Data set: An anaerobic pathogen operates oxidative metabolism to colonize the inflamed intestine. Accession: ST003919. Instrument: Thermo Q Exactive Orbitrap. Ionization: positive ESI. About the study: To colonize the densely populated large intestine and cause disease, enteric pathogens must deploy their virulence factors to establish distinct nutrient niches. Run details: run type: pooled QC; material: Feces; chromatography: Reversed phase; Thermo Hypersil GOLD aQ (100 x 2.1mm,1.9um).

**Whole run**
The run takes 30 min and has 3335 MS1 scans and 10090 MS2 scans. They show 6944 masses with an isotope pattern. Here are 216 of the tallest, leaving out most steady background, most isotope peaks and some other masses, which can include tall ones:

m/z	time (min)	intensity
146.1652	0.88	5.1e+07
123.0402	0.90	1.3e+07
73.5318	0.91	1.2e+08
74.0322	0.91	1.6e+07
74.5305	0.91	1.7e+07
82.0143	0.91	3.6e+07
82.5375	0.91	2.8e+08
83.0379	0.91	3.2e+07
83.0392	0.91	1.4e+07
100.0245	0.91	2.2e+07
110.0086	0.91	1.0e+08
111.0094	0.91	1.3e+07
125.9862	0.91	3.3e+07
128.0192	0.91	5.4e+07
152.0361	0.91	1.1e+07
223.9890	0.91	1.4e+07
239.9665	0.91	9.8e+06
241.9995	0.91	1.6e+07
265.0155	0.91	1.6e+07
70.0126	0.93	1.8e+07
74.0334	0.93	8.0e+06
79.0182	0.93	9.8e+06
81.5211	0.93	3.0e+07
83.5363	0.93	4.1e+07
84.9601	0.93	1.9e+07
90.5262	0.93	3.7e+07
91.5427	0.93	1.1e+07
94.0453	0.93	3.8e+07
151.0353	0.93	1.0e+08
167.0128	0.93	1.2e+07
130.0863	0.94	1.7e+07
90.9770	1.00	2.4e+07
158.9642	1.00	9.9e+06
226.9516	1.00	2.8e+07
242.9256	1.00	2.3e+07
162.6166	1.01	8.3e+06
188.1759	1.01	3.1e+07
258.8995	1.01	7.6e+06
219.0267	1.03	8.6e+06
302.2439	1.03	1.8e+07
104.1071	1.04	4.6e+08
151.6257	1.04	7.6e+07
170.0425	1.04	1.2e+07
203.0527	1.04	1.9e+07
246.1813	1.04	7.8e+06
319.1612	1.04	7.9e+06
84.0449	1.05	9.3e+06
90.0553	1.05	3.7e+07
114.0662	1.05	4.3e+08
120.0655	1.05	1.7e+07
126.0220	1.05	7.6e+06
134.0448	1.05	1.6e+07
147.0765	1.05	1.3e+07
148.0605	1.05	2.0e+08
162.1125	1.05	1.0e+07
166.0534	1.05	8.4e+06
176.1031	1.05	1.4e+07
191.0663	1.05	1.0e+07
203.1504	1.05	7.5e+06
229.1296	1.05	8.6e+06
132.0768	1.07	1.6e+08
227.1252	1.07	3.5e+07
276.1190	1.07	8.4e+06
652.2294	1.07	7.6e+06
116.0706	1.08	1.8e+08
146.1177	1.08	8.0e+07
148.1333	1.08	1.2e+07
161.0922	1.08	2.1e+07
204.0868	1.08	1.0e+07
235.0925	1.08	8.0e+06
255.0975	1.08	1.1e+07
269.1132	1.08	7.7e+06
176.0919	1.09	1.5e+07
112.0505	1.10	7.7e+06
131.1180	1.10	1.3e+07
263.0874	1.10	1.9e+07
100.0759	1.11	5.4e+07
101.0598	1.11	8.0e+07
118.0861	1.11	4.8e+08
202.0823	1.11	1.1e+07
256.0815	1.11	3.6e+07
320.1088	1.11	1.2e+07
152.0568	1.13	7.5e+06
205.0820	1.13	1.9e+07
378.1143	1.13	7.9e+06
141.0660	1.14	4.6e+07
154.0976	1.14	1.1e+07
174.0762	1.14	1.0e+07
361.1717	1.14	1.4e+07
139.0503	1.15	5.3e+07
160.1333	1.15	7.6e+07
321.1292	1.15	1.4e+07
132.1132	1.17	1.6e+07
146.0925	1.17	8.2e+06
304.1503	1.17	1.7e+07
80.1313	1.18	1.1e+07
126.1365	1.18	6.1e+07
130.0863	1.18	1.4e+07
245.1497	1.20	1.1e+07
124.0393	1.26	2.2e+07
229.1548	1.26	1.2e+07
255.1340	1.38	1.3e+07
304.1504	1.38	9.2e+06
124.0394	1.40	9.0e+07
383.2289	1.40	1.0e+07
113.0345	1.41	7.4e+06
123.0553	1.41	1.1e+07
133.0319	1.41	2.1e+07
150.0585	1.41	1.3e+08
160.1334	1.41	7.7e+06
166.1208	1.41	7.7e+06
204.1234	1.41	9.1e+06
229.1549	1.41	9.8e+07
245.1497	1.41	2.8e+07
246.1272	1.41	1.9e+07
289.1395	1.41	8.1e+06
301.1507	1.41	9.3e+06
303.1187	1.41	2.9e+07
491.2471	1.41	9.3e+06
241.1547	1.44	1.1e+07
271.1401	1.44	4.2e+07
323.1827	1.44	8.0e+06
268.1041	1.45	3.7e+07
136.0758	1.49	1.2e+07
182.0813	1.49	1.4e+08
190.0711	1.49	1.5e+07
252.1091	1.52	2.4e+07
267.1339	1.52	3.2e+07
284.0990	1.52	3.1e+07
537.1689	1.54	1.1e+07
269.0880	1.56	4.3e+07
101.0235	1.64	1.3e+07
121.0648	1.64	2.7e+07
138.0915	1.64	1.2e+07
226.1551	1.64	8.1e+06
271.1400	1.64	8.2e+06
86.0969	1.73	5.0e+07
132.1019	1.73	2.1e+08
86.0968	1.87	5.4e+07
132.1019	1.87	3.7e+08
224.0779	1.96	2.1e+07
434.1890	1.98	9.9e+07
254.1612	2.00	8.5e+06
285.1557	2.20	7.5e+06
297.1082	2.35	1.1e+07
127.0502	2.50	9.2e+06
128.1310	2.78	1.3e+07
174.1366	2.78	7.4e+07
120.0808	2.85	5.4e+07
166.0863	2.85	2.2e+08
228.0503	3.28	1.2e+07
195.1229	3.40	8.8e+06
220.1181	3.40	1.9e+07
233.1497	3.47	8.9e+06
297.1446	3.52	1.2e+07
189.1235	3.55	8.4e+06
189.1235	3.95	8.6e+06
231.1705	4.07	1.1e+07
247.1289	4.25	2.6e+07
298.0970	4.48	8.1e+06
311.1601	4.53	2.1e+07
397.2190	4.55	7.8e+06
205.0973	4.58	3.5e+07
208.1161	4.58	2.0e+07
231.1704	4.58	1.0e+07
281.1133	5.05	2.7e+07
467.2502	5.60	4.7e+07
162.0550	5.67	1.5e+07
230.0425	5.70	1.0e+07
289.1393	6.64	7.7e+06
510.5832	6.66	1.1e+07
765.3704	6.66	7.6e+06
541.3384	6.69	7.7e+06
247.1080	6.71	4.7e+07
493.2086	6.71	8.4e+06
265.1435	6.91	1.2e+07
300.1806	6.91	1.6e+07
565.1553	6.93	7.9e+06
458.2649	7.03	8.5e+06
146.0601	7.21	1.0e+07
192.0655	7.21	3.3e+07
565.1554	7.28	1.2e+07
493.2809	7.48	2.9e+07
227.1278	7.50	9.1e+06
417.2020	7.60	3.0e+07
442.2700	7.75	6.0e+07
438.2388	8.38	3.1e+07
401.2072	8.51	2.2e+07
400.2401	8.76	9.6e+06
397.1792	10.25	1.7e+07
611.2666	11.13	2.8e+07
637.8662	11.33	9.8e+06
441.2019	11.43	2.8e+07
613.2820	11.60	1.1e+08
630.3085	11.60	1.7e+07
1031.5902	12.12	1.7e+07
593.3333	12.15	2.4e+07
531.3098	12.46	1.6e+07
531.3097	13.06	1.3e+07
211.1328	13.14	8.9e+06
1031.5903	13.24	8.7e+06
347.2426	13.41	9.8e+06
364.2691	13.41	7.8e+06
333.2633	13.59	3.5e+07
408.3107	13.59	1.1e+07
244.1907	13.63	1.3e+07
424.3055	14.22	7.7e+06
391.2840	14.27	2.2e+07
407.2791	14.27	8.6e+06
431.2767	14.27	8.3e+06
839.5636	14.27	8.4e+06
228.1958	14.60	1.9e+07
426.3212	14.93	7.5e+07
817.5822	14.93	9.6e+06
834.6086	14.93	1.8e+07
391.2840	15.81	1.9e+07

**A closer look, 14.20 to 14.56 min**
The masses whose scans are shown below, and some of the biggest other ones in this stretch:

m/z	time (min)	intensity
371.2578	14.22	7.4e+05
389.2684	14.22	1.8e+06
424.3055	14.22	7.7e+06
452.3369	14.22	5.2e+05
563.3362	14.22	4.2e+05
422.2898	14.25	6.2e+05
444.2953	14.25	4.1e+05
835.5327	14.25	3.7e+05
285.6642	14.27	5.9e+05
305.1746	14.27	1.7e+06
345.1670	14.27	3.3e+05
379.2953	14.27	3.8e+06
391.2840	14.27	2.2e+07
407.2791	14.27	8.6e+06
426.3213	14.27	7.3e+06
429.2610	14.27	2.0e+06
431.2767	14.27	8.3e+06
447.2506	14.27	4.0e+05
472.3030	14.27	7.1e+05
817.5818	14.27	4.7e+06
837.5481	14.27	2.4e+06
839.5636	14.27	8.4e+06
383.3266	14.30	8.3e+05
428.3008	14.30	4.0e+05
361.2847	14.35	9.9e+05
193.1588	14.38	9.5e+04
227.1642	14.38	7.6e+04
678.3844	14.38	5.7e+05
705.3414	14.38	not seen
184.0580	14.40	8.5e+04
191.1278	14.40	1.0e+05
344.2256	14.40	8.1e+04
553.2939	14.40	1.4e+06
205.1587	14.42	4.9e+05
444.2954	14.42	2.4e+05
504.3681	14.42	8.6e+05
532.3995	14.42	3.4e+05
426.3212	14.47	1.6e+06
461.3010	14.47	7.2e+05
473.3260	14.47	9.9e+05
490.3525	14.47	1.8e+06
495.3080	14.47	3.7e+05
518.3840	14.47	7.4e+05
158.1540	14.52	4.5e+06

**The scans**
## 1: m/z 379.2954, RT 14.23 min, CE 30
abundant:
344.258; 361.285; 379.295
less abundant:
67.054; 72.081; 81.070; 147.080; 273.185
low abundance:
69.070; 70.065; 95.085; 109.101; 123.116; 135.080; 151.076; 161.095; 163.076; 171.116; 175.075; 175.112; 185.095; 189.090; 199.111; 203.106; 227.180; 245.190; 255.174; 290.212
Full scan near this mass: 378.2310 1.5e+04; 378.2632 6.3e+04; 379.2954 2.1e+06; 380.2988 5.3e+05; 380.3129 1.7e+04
Ion C22H39N2O3+, likely [M+H]+ of C22H38N2O3; structure open.
Assigned peaks: 67.054 C5H7+; 72.081 C4H10N+; 81.070 C6H9+; 147.080 C10H11O+; 163.076 C10H11O2+; 175.075 C11H11O2+; 245.190 C17H25O+; 290.212 C18H28NO2+ (loss of C4H11NO); 344.258 C22H34NO2+ (loss of H2O + NH3); 361.285 C22H37N2O2+ (loss of H2O); 379.295 C22H39N2O3+ (precursor)

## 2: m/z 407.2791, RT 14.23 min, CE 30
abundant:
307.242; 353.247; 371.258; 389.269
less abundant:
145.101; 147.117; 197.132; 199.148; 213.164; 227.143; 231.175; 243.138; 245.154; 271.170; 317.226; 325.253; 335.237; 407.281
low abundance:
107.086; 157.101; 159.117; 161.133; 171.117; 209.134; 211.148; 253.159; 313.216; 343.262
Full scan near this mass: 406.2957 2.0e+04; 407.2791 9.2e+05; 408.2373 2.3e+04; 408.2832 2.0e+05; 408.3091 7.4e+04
[M+H]+ of 3-alpha-7-beta-12-keto (C24H38O5); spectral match. C(=O)(O)CCC(C)C1CCC2C3C(O)CC4CC(O)CCC4(C)C3CC(=O)C12C. Belongs to Lipids and lipid-like molecules / Steroids and steroid derivatives.
Assigned peaks: 107.086 C8H11+; 145.101 C11H13+; 147.117 C11H15+; 157.101 C12H13+; 159.117 C12H15+; 161.133 C12H17+; 171.117 C13H15+; 197.132 C15H17+; 199.148 C15H19+; 211.148 C16H19+; 213.164 C16H21+; 231.175 C16H23O+; 245.154 C16H21O2+; 307.242 C23H31+; 317.226 C24H29+; 325.253 C23H33O+; 335.237 C24H31O+; 353.247 C24H33O2+ (loss of 3 H2O); 371.258 C24H35O3+ (loss of 2 H2O); 389.269 C24H37O4+ (loss of H2O); 407.281 C24H39O5+ (precursor)

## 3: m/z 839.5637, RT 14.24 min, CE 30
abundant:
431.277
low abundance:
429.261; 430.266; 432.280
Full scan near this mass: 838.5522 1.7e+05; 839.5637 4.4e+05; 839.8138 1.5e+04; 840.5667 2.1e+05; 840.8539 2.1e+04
Ion formula C48H80NaO10+; adduct and structure open.
Assigned peaks: 431.277 C24H40NaO5+

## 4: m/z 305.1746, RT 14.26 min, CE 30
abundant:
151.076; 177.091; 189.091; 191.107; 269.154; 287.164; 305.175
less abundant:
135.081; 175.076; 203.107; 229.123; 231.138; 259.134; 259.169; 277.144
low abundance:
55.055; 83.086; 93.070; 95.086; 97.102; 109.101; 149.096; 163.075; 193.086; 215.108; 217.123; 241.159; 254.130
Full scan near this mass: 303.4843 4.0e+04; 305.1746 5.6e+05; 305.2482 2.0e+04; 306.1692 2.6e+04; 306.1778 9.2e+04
Ion formula C18H25O4+; adduct and structure open. Class: Benzopyrans.
Assigned peaks: 109.101 C8H13+; 135.081 C9H11O+; 151.076 C9H11O2+; 163.075 C10H11O2+; 175.076 C11H11O2+; 177.091 C11H13O2+; 189.091 C12H13O2+; 191.107 C12H15O2+; 203.107 C13H15O2+; 217.123 C14H17O2+ (loss of C4H8O2); 229.123 C15H17O2+ (loss of C3H8O2); 231.138 C15H19O2+ (loss of C3H6O2); 259.134 C16H19O3+ (loss of C2H6O); 259.169 C17H23O2+ (loss of CH2O2); 269.154 C18H21O2+ (loss of 2 H2O); 277.144 C16H21O4+ (loss of C2H4); 287.164 C18H23O3+ (loss of H2O); 305.175 C18H25O4+ (precursor)

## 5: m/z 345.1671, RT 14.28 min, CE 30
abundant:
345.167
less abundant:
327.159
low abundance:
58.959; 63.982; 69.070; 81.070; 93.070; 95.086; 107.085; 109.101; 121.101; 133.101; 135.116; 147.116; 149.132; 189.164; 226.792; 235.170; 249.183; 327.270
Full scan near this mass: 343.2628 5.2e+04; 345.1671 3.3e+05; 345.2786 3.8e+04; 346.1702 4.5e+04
Ion formula C18H26NaO5+; adduct and structure open.
Assigned peaks: 69.070 C5H9+; 81.070 C6H9+; 93.070 C7H9+; 95.086 C7H11+; 107.085 C8H11+; 109.101 C8H13+; 121.101 C9H13+; 133.101 C10H13+; 135.116 C10H15+; 147.116 C11H15+; 149.132 C11H17+; 189.164 C14H21+; 235.170 C15H23O2+; 345.167 C18H26NaO5+ (precursor)

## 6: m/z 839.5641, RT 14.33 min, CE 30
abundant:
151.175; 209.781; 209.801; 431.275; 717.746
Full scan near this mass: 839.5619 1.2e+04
Tentative composition C48H80NaO10+. Some main peaks are unassigned, so the spectrum may be mixed.

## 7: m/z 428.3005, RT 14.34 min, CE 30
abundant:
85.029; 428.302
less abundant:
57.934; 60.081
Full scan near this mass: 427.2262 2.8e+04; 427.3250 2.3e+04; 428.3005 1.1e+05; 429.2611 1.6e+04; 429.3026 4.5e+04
Tentative composition C23H42NO6+. Class: Fatty Acyls.
Assigned peaks: 60.081 C3H10N+; 85.029 C4H5O2+; 428.302 C23H42NO6+ (precursor)

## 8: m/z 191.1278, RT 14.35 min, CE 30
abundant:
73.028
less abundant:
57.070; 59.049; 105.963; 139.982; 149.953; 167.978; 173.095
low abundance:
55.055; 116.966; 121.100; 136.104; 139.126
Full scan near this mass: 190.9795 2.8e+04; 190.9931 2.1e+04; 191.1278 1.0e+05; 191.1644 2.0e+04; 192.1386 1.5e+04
Ion C9H19O4+, likely [M+H]+ of C9H18O4; structure open.
Structure candidates for C9H18O4 [M+H]+, most likely first: 2-(2-butoxyethoxy)ethyl formate, CCCCOCCOCCOC=O 13%; none of these 87%
Assigned peaks: 57.070 C4H9+; 59.049 C3H7O+; 73.028 C3H5O2+

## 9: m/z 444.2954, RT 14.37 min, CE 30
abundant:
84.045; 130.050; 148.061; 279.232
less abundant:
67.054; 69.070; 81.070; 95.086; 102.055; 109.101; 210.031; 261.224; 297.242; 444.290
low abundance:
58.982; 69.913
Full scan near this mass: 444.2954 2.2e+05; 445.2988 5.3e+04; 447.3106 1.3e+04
Tentatively 2-(17-carboxyheptadecanoylamino)pentanedioic acid, O=C(O)CCCCCCCCCCCCCCCCC(=O)NC(CCC(=O)O)C(=O)O or a related isomer (C23H41NO7, [M+H]+). Class: Carboxylic acids and derivatives.
Structure candidates for C23H41NO7 [M+H]+, most likely first: 2-(17-carboxyheptadecanoylamino)pentanedioic acid, O=C(O)CCCCCCCCCCCCCCCCC(=O)NC(CCC(=O)O)C(=O)O 17%; O=C(O)CCC(NC(=O)CCCCCCCC1OC1CCCCCCCCO)C(=O)O (in silico) 5%; CCCCCCC(O)CC1OC1CCCCCCCC(=O)NC(CCC(=O)O)C(=O)O (in silico) 4%; none of these 74%
Assigned peaks: 67.054 C5H7+; 69.070 C5H9+; 81.070 C6H9+; 84.045 C4H6NO+; 95.086 C7H11+; 102.055 C4H8NO2+; 109.101 C8H13+; 130.050 C5H8NO3+; 148.061 C5H10NO4+; 279.232 C18H31O2+; 297.242 C18H33O3+

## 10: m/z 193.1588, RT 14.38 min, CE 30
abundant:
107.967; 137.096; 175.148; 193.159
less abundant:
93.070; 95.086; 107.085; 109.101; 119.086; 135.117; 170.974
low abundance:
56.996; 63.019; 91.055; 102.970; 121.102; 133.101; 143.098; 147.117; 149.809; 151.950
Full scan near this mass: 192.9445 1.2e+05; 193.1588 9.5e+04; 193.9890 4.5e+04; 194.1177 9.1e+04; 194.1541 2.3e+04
Ion C13H21O+, likely [M+H]+ of C13H20O; structure open. The spectrum may be mixed.

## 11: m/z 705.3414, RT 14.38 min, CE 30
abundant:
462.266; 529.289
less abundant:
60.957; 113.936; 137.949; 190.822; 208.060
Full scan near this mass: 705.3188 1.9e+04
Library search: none. Ranked ion formulas (unconfirmed): C36H53N2O10S+, score 0.26.

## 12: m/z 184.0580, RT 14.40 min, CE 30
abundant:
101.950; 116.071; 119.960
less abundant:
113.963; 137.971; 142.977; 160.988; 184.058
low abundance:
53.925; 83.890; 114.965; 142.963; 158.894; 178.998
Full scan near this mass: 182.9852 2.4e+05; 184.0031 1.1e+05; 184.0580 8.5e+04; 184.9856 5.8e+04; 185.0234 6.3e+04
Reads as inorganic or metal-containing ion. The spectrum may be mixed.

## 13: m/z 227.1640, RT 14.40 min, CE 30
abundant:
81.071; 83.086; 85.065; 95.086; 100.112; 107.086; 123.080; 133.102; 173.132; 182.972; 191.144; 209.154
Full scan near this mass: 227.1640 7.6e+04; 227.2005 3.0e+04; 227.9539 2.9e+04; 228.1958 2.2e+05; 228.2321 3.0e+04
Ion C13H23O3+, likely [M+H]+ of C13H22O3; structure open.
Assigned peaks: 81.071 C6H9+; 83.086 C6H11+; 85.065 C5H9O+; 95.086 C7H11+; 107.086 C8H11+; 123.080 C8H11O+; 133.102 C10H13+; 173.132 C13H17+ (loss of 3 H2O); 191.144 C13H19O+ (loss of 2 H2O); 209.154 C13H21O2+ (loss of H2O)

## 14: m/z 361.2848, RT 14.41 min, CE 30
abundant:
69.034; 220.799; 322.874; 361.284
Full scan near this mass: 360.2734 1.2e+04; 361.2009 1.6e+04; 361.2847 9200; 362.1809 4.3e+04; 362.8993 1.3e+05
Ion formula C22H37N2O2+; adduct and structure open. This scan alone may not settle the call. The spectrum may be mixed.

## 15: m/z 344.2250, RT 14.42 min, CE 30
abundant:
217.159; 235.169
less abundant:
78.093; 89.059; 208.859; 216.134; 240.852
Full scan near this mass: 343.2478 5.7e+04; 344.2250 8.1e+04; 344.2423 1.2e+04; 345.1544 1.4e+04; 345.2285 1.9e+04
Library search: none. Ranked ion formulas (unconfirmed): C18H34NO3S+, score 0.54. Top candidate: [M+H]+ of C18H33NO3S. Under C18H34NO3S+: assigned product ions: 235.169 C15H23O2+, 217.159 C15H21O+.

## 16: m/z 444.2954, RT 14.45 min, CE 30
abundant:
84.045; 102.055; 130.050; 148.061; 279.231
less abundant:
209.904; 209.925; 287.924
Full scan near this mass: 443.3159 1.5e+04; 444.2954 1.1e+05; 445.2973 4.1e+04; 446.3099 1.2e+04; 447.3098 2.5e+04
Tentatively 2-(17-carboxyheptadecanoylamino)pentanedioic acid, O=C(O)CCCCCCCCCCCCCCCCC(=O)NC(CCC(=O)O)C(=O)O or a related isomer (C23H41NO7, [M+H]+).
Structure candidates for C23H41NO7 [M+H]+, most likely first: 2-(17-carboxyheptadecanoylamino)pentanedioic acid, O=C(O)CCCCCCCCCCCCCCCCC(=O)NC(CCC(=O)O)C(=O)O 17%; O=C(O)CCC(NC(=O)CCCCCCCC1OC1CCCCCCCCO)C(=O)O (in silico) 5%; CCCCCCC(O)CC1OC1CCCCCCCC(=O)NC(CCC(=O)O)C(=O)O (in silico) 4%; none of these 74%
Assigned peaks: 84.045 C4H6NO+; 102.055 C4H8NO2+; 130.050 C5H8NO3+; 148.061 C5H10NO4+; 279.231 C18H31O2+

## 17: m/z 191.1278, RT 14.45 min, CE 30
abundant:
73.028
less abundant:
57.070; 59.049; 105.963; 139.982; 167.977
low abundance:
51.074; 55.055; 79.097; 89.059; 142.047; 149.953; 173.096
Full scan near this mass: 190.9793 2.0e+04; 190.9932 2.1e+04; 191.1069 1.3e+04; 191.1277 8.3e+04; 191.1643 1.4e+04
Ion C9H19O4+, likely [M+H]+ of C9H18O4; structure open.
Structure candidates for C9H18O4 [M+H]+, most likely first: 2-(2-butoxyethoxy)ethyl formate, CCCCOCCOCCOC=O 13%; none of these 87%
Assigned peaks: 57.070 C4H9+; 59.049 C3H7O+; 73.028 C3H5O2+; 89.059 C4H9O2+

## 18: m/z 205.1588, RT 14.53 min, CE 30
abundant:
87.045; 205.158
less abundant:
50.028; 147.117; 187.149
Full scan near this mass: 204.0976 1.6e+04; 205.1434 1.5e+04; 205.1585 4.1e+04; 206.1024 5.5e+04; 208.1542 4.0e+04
Tentative composition C14H21O+.

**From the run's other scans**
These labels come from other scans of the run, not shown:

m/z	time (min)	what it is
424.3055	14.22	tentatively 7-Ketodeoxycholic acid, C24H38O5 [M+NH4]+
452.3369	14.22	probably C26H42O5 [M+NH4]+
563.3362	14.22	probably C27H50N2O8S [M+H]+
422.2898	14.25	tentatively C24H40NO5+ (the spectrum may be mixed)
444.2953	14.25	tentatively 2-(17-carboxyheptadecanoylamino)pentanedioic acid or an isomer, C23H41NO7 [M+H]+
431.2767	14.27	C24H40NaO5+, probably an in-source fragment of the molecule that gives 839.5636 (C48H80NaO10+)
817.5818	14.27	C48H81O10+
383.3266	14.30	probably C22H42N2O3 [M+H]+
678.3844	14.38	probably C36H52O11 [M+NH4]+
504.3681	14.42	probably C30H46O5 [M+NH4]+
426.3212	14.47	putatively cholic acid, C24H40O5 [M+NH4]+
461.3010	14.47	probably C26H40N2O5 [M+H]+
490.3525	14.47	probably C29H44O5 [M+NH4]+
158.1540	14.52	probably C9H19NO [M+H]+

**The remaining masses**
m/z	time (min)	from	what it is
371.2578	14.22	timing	probably [M+H-2H2O]+ of the molecule that gives 424.3055 (tentatively 7-Ketodeoxycholic acid)
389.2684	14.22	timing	probably [M+H-H2O]+ of the molecule that gives 424.3055 (tentatively 7-Ketodeoxycholic acid)
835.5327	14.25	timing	probably [2M+Na]+ of the molecule that gives 407.2791 (putatively 3-alpha-7-beta-12-keto)
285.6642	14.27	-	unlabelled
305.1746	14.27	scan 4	C18H25O4+
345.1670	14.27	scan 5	C18H26NaO5+
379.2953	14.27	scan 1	probably C22H38N2O3 [M+H]+
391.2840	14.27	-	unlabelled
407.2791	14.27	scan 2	putatively 3-alpha-7-beta-12-keto, C24H38O5 [M+H]+
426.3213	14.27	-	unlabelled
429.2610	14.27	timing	probably [M+Na]+ of the molecule that gives 407.2791 (putatively 3-alpha-7-beta-12-keto)
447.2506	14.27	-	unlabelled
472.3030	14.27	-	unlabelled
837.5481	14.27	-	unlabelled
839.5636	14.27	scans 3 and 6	C48H80NaO10+
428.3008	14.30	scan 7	tentatively C23H42NO6+
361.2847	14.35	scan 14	probably C22H37N2O2+ (the spectrum may be mixed)
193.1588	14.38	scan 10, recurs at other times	probably C13H20O [M+H]+ (the spectrum may be mixed) (perhaps background, or a peak's tail)
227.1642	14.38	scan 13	probably C13H22O3 [M+H]+
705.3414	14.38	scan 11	unlabelled
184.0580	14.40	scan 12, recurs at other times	probably an inorganic or metal-containing ion (perhaps background, or a peak's tail)
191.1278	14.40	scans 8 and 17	probably C9H18O4 [M+H]+
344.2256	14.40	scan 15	unlabelled
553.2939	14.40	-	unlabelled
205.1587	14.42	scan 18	tentatively C14H21O+
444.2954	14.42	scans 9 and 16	tentatively 2-(17-carboxyheptadecanoylamino)pentanedioic acid or an isomer, C23H41NO7 [M+H]+
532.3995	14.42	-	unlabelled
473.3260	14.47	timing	probably [M+H]+ of the molecule that gives 490.3525 (C29H44O5)
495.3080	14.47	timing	probably [M+Na]+ of the molecule that gives 490.3525 (C29H44O5)
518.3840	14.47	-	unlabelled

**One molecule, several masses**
- At 14.22 min, 3 masses probably come from one molecule, tentatively 7-Ketodeoxycholic acid (C24H38O5): 424.3055 [M+NH4]+, 389.2684 [M+H-H2O]+ and 371.2578 [M+H-2H2O]+.
- At 14.27 min, 3 masses probably come from one molecule, putatively 3-alpha-7-beta-12-keto (C24H38O5): 407.2791 [M+H]+, 429.2610 [M+Na]+ and 835.5327 [2M+Na]+.
- At 14.47 min, 3 masses probably come from one molecule, C29H44O5: 490.3525 [M+NH4]+, 473.3260 [M+H]+ and 495.3080 [M+Na]+.